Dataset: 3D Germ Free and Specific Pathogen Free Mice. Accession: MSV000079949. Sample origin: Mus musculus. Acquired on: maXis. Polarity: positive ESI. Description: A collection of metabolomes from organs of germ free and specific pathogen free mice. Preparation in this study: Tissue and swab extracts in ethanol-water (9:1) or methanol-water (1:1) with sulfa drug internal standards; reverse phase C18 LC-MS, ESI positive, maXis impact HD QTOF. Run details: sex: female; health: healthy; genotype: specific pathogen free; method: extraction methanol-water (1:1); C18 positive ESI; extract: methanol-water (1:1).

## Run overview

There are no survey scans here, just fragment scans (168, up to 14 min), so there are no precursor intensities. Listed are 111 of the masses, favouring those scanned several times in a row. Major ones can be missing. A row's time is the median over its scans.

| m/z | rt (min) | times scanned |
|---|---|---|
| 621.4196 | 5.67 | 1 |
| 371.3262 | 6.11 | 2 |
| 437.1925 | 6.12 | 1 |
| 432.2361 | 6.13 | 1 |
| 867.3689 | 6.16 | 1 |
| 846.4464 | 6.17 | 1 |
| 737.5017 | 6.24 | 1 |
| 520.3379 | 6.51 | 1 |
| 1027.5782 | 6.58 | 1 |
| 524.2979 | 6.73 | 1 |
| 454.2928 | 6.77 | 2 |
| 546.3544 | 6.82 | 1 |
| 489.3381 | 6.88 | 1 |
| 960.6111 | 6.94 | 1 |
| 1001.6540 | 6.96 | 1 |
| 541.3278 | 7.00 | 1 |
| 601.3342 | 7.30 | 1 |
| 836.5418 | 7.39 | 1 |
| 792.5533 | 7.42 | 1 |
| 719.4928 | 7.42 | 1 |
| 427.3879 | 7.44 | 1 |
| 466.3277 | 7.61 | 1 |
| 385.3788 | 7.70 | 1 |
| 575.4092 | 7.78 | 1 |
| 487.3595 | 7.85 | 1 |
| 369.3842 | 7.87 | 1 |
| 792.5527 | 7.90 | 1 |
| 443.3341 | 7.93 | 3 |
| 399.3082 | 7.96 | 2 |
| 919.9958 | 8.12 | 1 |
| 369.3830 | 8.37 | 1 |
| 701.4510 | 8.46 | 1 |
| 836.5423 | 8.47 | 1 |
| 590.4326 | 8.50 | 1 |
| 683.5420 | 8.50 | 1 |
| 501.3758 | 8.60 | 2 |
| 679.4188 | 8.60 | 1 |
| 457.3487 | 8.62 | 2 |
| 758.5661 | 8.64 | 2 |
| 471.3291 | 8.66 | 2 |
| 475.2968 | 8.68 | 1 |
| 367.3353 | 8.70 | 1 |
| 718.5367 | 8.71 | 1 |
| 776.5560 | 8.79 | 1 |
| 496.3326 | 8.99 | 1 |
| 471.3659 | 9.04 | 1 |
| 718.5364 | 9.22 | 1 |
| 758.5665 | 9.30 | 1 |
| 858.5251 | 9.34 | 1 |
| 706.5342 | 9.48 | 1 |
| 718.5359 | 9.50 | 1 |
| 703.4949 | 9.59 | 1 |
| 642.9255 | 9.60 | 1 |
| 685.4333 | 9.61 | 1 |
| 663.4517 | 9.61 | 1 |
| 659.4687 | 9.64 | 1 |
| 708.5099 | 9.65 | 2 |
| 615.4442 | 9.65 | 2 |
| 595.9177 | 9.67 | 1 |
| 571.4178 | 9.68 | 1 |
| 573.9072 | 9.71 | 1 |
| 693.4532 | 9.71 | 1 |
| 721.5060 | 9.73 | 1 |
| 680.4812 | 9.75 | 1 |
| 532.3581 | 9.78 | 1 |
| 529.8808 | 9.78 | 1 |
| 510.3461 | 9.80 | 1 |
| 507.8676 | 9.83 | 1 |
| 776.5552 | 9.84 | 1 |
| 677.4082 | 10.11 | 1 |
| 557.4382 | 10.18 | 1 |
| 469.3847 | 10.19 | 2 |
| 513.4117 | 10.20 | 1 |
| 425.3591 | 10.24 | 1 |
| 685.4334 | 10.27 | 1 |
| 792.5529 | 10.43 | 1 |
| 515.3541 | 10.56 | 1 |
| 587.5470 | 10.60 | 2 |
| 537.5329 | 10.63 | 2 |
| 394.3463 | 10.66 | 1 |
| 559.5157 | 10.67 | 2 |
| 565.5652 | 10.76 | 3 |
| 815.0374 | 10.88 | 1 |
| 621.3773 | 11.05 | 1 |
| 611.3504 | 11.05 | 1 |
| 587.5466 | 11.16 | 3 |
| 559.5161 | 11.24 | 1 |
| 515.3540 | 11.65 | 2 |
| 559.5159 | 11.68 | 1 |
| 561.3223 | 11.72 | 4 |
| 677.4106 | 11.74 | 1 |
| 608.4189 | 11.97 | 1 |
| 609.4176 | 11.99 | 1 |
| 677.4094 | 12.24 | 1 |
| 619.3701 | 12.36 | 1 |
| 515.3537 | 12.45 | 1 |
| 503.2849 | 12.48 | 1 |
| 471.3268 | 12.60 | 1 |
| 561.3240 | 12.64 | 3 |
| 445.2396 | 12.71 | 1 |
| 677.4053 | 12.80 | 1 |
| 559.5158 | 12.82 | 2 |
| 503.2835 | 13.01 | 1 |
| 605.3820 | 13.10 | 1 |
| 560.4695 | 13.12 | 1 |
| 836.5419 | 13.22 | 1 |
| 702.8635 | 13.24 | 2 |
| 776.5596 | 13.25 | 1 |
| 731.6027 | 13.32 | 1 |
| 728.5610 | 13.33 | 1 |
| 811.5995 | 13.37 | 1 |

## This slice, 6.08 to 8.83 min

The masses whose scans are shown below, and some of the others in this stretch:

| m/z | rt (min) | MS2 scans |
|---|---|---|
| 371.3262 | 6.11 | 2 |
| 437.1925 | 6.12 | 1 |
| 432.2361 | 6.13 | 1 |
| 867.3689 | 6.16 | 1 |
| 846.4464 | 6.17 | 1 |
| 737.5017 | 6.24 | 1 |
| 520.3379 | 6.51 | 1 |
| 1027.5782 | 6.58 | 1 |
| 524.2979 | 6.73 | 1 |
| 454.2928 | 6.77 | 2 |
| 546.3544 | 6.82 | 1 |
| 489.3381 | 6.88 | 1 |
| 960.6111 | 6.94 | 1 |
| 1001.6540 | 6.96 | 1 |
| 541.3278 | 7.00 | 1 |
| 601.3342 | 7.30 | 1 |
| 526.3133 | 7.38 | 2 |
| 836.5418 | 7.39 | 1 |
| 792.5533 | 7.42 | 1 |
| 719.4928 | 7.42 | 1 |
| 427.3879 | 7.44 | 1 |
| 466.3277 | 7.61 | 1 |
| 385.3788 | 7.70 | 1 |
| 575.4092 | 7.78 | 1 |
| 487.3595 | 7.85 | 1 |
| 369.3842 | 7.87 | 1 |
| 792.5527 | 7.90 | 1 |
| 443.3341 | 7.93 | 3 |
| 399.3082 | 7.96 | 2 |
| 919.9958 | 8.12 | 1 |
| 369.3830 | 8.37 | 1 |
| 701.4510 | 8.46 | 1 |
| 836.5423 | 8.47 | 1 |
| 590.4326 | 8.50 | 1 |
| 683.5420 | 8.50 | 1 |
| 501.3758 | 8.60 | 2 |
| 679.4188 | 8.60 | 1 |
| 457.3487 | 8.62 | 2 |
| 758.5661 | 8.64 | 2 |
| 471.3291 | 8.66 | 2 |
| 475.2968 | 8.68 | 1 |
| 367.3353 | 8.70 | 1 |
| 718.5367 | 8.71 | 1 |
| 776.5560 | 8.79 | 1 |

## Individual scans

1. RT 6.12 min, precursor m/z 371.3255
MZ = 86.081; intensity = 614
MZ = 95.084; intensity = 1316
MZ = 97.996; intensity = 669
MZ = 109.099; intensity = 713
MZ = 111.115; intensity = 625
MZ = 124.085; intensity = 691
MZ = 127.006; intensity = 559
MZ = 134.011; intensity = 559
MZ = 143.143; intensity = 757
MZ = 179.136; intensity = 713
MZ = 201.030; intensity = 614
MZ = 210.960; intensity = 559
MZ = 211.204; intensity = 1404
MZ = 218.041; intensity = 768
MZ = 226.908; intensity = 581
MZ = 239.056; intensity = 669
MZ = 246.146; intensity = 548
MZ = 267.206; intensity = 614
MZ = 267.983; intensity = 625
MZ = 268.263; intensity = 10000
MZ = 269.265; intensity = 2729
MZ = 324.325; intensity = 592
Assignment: Ion formula C21H43N2O3+; adduct and structure open. Estimated probability 0.99.
Assigned peaks: 268.263 C17H34NO+ | 143.143 C9H19O+

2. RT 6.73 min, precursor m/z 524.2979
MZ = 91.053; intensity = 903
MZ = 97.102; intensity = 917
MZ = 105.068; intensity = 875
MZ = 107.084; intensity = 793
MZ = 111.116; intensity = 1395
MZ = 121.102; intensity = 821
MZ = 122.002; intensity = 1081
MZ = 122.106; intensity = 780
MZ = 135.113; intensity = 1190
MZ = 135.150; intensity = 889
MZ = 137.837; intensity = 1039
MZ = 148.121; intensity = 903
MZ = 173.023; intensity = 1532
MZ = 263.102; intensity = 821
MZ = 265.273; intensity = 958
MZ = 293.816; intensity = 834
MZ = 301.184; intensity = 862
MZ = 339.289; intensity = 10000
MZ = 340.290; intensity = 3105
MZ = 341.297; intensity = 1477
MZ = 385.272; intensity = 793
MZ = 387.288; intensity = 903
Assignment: Tentative composition C24H47NO9P+. Estimated probability 0.87. Class: Glycerophospholipids.
Assigned peaks: 385.272 C18H42O6P+ | 339.289 C21H39O3+ | 111.116 C8H15+ | 97.102 C7H13+

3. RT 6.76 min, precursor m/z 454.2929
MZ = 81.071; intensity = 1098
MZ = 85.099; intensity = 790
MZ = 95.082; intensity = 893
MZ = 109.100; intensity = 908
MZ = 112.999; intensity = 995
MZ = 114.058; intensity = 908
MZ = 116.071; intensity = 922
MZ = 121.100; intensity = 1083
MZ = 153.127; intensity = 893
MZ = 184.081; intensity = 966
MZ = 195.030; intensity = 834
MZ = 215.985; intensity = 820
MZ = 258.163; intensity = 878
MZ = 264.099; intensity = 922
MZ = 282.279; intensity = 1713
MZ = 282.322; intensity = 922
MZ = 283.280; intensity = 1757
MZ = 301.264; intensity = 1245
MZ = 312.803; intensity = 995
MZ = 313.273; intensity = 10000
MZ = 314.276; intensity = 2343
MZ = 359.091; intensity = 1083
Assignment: lysophosphatidylethanolamine; LPE 16:0; C21H44NO7P; [M+H]+.
Assigned peaks: 313.273 C19H37O3+ | 282.279 C18H36NO+ | 153.127 C10H17O+ | 116.071 C5H10NO2+ | 112.999 CH6O4P+

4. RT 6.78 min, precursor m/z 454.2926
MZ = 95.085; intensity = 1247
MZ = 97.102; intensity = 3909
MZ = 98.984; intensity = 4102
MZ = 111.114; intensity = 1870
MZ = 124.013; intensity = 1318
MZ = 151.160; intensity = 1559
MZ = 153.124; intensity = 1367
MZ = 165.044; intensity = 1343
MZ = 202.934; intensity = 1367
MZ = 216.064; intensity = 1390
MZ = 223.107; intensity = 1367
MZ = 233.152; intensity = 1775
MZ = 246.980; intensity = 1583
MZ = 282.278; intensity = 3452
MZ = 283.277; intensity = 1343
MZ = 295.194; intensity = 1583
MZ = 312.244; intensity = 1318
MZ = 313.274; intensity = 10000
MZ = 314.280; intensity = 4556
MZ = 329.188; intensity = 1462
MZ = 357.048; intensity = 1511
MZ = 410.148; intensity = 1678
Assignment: Level 3: LPE 16:0 | C21H44NO7P | [M+H]+.
Assigned peaks: 313.274 C19H37O3+ | 282.278 C18H36NO+ | 233.152 C15H21O2+ | 216.064 C5H15NO6P+ | 98.984 H4O4P+ | 95.085 C7H11+

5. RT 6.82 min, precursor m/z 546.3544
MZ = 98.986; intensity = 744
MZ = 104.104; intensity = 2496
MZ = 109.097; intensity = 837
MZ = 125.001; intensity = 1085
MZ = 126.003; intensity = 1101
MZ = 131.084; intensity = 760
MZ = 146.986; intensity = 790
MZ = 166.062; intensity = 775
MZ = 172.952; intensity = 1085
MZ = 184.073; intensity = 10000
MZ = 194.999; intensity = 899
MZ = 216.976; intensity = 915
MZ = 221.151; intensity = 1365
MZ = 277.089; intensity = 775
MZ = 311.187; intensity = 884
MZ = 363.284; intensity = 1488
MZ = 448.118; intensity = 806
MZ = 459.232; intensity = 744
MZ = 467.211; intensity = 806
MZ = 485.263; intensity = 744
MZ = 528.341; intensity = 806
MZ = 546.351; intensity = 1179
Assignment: Ion formula C28H53NO7P+; adduct and structure open. Estimated probability 0.98. Class: Glycerophospholipids.
Assigned peaks: 546.351 precursor | 184.073 C5H15NO4P+ | 166.062 C5H13NO3P+ | 125.001 C2H6O4P+

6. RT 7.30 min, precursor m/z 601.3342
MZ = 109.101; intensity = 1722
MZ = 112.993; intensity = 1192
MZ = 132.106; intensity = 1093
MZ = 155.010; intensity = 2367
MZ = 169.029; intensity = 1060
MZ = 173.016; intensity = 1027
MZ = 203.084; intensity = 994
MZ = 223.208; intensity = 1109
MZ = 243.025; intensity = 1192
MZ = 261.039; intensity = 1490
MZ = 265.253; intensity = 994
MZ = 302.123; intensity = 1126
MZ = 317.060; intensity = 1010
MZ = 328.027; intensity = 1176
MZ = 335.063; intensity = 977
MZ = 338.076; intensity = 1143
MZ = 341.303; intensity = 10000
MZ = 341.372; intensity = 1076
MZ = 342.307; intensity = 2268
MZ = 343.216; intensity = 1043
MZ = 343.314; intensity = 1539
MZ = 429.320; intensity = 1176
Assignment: Ion formula C27H54O12P+; adduct and structure open. This scan alone may not settle the call.

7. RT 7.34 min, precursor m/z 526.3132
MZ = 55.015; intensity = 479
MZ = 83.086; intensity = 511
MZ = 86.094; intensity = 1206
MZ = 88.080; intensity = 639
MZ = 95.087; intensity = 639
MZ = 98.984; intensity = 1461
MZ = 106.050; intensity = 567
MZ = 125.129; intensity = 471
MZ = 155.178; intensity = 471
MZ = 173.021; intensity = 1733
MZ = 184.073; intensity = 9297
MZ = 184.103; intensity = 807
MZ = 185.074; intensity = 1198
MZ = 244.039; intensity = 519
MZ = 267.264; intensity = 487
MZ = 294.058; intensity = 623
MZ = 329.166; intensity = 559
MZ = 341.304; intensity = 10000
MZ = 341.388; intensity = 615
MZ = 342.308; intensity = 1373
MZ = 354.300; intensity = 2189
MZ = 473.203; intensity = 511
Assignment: Likely the lipid LPS 18:0 (C24H48NO9P, [M+H]+). Estimated probability 0.74.
Assigned peaks: 354.300 C21H40NO3+ | 341.304 C21H41O3+ | 184.073 C5H15NO4P+ | 173.021 C3H10O6P+ | 106.050 C3H8NO3+ | 98.984 H4O4P+ | 83.086 C6H11+

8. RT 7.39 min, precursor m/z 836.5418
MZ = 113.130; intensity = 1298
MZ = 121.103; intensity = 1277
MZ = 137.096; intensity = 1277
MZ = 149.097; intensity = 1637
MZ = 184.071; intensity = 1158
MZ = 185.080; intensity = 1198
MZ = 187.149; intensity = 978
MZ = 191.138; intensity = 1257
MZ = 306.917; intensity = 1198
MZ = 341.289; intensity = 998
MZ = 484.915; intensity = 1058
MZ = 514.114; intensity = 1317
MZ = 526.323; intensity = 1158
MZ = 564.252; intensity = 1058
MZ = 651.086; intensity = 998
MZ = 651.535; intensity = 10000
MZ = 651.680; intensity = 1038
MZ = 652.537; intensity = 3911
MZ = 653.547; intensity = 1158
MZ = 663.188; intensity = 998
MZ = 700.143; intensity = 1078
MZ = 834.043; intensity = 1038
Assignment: Level 3: PS 40:6 | C46H78NO10P | [M+H]+. Only the total of carbons and double bonds is known.
Assigned peaks: 653.547 C43H73O4+ | 564.252 C29H41O9P+• | 187.149 C14H19+ | 185.080 C9H13O4+ | 137.096 C9H13O+

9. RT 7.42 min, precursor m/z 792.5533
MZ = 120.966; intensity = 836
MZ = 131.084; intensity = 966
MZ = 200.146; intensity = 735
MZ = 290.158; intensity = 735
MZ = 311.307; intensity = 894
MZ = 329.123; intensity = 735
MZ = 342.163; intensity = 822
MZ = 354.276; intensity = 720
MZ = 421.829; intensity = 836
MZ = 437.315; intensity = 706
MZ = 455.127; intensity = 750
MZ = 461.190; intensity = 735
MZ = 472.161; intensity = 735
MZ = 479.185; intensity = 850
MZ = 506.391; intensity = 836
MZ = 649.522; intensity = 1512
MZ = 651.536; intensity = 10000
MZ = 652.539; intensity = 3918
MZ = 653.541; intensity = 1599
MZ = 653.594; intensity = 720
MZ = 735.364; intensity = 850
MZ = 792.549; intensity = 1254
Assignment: phosphatidylethanolamine; PE 40:6; C45H78NO8P; [M+H]+. Only the total of carbons and double bonds is known.
Assigned peaks: 792.549 precursor | 651.536 C43H71O4+ | 649.522 C43H69O4+ | 354.276 C17H41NO4P+

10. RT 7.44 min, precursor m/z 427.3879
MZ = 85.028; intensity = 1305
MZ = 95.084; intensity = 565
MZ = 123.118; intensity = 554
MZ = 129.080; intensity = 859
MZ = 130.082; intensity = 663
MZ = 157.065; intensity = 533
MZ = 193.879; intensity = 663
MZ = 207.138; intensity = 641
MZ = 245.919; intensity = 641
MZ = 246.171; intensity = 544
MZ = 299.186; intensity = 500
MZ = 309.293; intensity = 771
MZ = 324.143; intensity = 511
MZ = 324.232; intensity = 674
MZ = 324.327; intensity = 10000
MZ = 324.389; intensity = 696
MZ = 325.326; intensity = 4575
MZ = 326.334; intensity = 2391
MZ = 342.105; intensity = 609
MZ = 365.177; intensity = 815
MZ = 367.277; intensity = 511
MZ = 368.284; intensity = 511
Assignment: Tentative composition C25H51N2O3+. Estimated probability 0.55.
Ranked candidates for C25H50N2O3 [M+H]+: carboxymethyl-dimethyl-[3-(octadecanoylamino)propyl]azanium, CCCCCCCCCCCCCCCCCC(=O)NCCC[N+](C)(C)CC(=O)[O-] 20% | CC(C)CCCCCCCCCCCCCCC(=O)NCCC[N+](C)(C)CC(=O)[O-] 5% | none of these 75%
Assigned peaks: 324.327 C21H42NO+ | 207.138 C13H19O2+ | 85.028 C4H5O2+

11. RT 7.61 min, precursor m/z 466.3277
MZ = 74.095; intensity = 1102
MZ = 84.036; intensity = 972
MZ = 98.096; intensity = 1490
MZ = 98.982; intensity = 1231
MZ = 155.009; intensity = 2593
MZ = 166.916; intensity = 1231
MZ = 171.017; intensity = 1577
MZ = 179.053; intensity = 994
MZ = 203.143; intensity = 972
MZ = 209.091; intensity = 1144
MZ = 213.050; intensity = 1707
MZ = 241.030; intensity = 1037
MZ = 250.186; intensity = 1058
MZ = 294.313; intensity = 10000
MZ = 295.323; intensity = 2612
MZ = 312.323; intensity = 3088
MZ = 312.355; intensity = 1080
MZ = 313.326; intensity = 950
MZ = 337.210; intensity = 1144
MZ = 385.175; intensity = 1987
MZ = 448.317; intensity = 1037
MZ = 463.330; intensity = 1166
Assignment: Ion formula C23H49NO6P+; adduct and structure open.

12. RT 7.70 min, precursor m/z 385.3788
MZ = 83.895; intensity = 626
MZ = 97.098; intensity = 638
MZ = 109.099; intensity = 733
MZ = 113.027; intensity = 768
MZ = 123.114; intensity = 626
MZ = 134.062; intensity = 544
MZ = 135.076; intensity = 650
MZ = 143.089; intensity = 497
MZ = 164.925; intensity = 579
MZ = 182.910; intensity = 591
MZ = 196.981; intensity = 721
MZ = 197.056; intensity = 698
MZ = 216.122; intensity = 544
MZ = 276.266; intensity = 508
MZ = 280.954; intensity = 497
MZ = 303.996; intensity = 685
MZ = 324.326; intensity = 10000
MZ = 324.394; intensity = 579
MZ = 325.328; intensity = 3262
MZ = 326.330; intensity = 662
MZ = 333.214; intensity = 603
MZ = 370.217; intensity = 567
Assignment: Tentative composition C23H49N2O2+. Estimated probability 0.54.
Ranked candidates for C23H48N2O2 [M+H]+: N,N-dimethyl-3-(octadecanoylamino)propan-1-amine oxide, CCCCCCCCCCCCCCCCCC(=O)NCCC[N+](C)(C)[O-] 13% | none of these 87%
Assigned peaks: 324.326 C21H42NO+

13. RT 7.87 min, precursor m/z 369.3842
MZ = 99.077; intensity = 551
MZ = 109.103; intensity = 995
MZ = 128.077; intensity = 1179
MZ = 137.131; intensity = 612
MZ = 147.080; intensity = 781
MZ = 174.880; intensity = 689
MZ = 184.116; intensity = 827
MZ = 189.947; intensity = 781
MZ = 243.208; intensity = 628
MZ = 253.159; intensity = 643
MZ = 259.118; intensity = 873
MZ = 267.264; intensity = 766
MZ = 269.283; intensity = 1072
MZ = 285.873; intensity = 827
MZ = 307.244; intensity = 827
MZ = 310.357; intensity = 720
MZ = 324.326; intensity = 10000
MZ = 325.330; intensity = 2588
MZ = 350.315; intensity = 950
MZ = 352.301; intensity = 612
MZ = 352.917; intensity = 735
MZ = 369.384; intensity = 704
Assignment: Tentative composition C23H49N2O+. Estimated probability 0.85.
Ranked candidates for C23H48N2O [M+H]+: Stearamidopropyl dimethylamine, CCCCCCCCCCCCCCCCCC(=O)NCCCN(C)C 46% | N-[3-(dimethylamino)propyl]-16-methylheptadecanamide, CC(C)CCCCCCCCCCCCCCC(=O)NCCCN(C)C 15% | none of these 39%
Assigned peaks: 369.384 precursor | 324.326 C21H42NO+ | 269.283 C18H37O+

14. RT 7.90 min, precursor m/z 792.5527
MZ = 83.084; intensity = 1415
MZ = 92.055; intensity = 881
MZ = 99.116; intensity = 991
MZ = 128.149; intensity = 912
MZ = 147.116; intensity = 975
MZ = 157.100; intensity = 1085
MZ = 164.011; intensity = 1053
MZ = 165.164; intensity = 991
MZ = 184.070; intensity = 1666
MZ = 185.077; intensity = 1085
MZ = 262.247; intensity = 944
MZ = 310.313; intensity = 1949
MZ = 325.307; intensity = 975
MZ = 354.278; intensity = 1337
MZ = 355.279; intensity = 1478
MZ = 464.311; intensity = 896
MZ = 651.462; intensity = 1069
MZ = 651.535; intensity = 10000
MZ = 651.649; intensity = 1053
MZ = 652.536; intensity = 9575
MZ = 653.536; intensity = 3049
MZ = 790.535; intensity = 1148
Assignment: Ion formula C45H79NO8P+; adduct and structure open. Estimated probability 0.96. Class: Glycerophospholipids.
Assigned peaks: 651.535 C43H71O4+ | 651.462 C37H66NO6P+• | 464.311 C23H47NO6P+ | 165.164 C12H21+ | 164.011 C4H7NO4P+ | 147.116 C11H15+ | 99.116 C7H15+

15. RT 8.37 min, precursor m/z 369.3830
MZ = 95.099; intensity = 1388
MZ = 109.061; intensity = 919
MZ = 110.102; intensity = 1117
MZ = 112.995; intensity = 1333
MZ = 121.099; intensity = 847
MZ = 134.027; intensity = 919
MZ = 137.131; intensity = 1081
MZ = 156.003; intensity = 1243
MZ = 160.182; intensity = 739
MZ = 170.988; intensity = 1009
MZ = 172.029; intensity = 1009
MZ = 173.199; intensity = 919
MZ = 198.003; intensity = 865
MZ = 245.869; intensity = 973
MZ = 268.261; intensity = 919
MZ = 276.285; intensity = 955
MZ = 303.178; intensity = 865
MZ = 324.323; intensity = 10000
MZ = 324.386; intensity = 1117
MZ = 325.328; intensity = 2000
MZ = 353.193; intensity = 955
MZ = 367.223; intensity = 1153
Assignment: Tentative composition C23H49N2O+.

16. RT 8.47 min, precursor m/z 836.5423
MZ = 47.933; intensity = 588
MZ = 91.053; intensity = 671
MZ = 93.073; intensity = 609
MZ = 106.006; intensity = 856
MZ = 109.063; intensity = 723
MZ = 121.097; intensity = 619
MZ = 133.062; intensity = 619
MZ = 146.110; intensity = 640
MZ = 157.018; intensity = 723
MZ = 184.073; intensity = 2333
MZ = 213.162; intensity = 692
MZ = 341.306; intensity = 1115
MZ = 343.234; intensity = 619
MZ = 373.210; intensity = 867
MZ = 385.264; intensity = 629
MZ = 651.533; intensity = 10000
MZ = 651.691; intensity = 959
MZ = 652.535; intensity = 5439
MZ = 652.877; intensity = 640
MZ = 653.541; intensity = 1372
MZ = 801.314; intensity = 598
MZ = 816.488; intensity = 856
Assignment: Lipid: PS 40:6 (C46H78NO10P, [M+H]+). Only the total of carbons and double bonds is known.
Assigned peaks: 341.306 C21H41O3+

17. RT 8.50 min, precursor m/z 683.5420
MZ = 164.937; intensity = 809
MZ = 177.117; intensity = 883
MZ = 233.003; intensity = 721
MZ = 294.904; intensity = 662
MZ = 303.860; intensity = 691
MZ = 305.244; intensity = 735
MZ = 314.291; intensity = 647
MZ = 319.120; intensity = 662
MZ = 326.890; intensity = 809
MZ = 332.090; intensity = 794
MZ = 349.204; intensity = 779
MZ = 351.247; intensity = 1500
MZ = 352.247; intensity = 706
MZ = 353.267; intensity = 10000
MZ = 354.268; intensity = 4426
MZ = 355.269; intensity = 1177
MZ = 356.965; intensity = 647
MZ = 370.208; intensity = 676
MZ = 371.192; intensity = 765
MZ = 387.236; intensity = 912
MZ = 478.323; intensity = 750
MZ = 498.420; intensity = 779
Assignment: Tentative composition C38H76NaO8+. This scan alone may not settle the call. Estimated probability 0.90.
Assigned peaks: 387.236 C18H36NaO7+ | 305.244 C18H34NaO2+

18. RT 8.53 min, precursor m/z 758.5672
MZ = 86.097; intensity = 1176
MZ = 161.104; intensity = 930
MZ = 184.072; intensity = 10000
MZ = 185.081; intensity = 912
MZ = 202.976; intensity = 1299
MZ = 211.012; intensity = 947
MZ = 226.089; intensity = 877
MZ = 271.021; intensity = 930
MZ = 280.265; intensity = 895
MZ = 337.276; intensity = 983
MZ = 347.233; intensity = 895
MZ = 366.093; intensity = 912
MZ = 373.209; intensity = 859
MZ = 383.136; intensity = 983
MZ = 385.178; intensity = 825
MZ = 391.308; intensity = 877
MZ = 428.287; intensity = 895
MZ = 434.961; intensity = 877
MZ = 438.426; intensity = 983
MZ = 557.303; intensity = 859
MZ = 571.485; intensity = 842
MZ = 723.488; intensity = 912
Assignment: Fragments are those of a phosphatidylcholine. Mass fits PC 34:2, C42H80NO8P, as [M+H]+. Only the total of carbons and double bonds is known.
Assigned peaks: 571.485 C34H68O4P+ | 347.233 C18H36O4P+ | 280.265 C18H34NO+ | 185.081 C9H13O4+ | 184.072 C5H15NO4P+ | 86.097 C5H12N+

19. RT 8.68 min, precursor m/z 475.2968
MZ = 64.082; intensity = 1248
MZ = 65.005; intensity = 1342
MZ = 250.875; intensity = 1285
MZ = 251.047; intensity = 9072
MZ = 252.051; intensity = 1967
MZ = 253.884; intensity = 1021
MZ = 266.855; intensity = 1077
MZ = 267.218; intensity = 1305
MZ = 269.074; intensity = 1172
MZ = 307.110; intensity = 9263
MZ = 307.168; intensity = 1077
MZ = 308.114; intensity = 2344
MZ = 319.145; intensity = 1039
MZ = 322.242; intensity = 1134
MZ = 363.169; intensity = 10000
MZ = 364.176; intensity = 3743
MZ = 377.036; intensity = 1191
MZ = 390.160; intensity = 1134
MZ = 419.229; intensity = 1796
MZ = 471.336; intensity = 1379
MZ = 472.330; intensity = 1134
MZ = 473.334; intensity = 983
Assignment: Tentative composition C28H44O4P+.

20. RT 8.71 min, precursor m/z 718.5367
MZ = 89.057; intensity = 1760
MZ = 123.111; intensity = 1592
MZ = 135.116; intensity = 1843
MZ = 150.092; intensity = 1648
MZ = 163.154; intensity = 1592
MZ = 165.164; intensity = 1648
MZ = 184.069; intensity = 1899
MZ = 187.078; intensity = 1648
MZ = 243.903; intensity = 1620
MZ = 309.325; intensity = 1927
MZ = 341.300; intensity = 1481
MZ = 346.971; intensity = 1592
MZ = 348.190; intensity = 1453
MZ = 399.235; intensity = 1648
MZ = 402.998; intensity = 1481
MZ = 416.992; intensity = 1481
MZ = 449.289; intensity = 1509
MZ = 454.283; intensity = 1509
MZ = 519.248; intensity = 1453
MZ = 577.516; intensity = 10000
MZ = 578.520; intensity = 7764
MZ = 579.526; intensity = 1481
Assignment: Ion formula C39H77NO8P+; adduct and structure open.

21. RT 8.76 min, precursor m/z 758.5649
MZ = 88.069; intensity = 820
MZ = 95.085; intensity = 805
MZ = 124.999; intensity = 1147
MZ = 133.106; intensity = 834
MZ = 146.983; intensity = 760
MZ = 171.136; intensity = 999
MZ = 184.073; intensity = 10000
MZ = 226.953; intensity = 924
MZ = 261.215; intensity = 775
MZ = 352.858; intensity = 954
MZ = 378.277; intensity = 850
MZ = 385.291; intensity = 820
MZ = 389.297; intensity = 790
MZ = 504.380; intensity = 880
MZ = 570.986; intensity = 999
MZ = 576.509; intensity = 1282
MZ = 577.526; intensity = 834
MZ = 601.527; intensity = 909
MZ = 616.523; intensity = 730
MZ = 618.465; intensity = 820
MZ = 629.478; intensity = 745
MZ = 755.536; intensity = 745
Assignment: Likely the lipid PC 34:2 (C42H80NO8P, [M+H]+). Estimated probability 0.77.
Assigned peaks: 576.509 C33H71NO4P+ | 504.380 C27H55NO5P+ | 385.291 C29H37+ | 378.277 C19H41NO4P+ | 184.073 C5H15NO4P+ | 146.983 C4H4O4P+ | 95.085 C7H11+

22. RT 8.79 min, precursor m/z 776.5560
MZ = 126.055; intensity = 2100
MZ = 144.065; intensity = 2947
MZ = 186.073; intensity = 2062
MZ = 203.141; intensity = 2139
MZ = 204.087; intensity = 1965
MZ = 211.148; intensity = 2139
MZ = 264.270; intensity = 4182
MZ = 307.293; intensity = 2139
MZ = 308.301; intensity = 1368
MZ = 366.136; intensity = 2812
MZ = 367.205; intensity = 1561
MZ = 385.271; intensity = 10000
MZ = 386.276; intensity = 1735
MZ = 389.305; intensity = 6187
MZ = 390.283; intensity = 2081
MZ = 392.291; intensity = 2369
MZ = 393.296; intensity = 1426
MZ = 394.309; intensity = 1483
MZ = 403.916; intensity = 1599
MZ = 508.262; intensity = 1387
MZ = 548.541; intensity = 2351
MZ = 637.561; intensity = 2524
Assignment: A weak lead: PE O-40:7, C45H78NO7P, [M+H]+. Estimated probability 0.57.
Assigned peaks: 548.541 C36H70NO2+ | 392.291 C20H43NO4P+ | 389.305 C25H41O3+ | 385.271 C18H42O6P+ | 211.148 C16H19+ | 144.065 C6H10NO3+ | 126.055 C6H8NO2+

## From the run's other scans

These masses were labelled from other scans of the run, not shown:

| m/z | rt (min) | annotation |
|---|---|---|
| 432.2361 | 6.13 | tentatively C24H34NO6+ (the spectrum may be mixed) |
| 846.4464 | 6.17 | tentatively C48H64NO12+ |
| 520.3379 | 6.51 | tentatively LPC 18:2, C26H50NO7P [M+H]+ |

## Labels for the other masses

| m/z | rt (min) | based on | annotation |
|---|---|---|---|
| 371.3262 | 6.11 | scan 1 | C21H43N2O3+ |
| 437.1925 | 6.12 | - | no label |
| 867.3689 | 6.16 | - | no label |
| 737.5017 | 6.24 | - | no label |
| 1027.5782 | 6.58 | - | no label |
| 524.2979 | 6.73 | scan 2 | tentatively C24H47NO9P+ |
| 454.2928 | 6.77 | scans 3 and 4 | LPE 16:0, C21H44NO7P [M+H]+ |
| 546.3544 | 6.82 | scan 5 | C28H53NO7P+ |
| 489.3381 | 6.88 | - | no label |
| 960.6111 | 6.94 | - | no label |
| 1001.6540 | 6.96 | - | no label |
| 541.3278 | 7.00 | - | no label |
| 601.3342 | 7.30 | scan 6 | probably C27H54O12P+ |
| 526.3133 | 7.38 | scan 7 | likely LPS 18:0, C24H48NO9P [M+H]+ |
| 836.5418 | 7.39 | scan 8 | PS 40:6, C46H78NO10P [M+H]+ |
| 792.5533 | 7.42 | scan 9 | PE 40:6, C45H78NO8P [M+H]+ |
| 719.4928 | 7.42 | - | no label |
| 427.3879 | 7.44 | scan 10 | tentatively C25H51N2O3+ |
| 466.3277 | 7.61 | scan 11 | probably C23H49NO6P+ |
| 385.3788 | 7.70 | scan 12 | tentatively C23H49N2O2+ |
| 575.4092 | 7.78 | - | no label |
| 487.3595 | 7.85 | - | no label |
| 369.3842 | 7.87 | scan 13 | tentatively C23H49N2O+ |
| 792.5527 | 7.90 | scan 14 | C45H79NO8P+ |
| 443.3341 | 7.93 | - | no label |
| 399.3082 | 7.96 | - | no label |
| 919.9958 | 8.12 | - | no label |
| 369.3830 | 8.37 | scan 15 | tentatively C23H49N2O+ |
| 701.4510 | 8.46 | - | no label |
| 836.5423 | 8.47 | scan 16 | PS 40:6, C46H78NO10P [M+H]+ |
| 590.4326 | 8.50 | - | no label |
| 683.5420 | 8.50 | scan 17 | tentatively C38H76NaO8+ |
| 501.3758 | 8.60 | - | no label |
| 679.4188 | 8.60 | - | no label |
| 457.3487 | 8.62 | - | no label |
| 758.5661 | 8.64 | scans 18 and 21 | PC 34:2, C42H80NO8P [M+H]+ |
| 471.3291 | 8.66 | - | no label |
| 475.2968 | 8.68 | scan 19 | tentatively C28H44O4P+ |
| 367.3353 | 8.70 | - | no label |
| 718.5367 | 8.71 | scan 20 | probably C39H77NO8P+ |
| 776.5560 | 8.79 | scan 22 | tentatively PE O-40:7, C45H78NO7P [M+H]+ |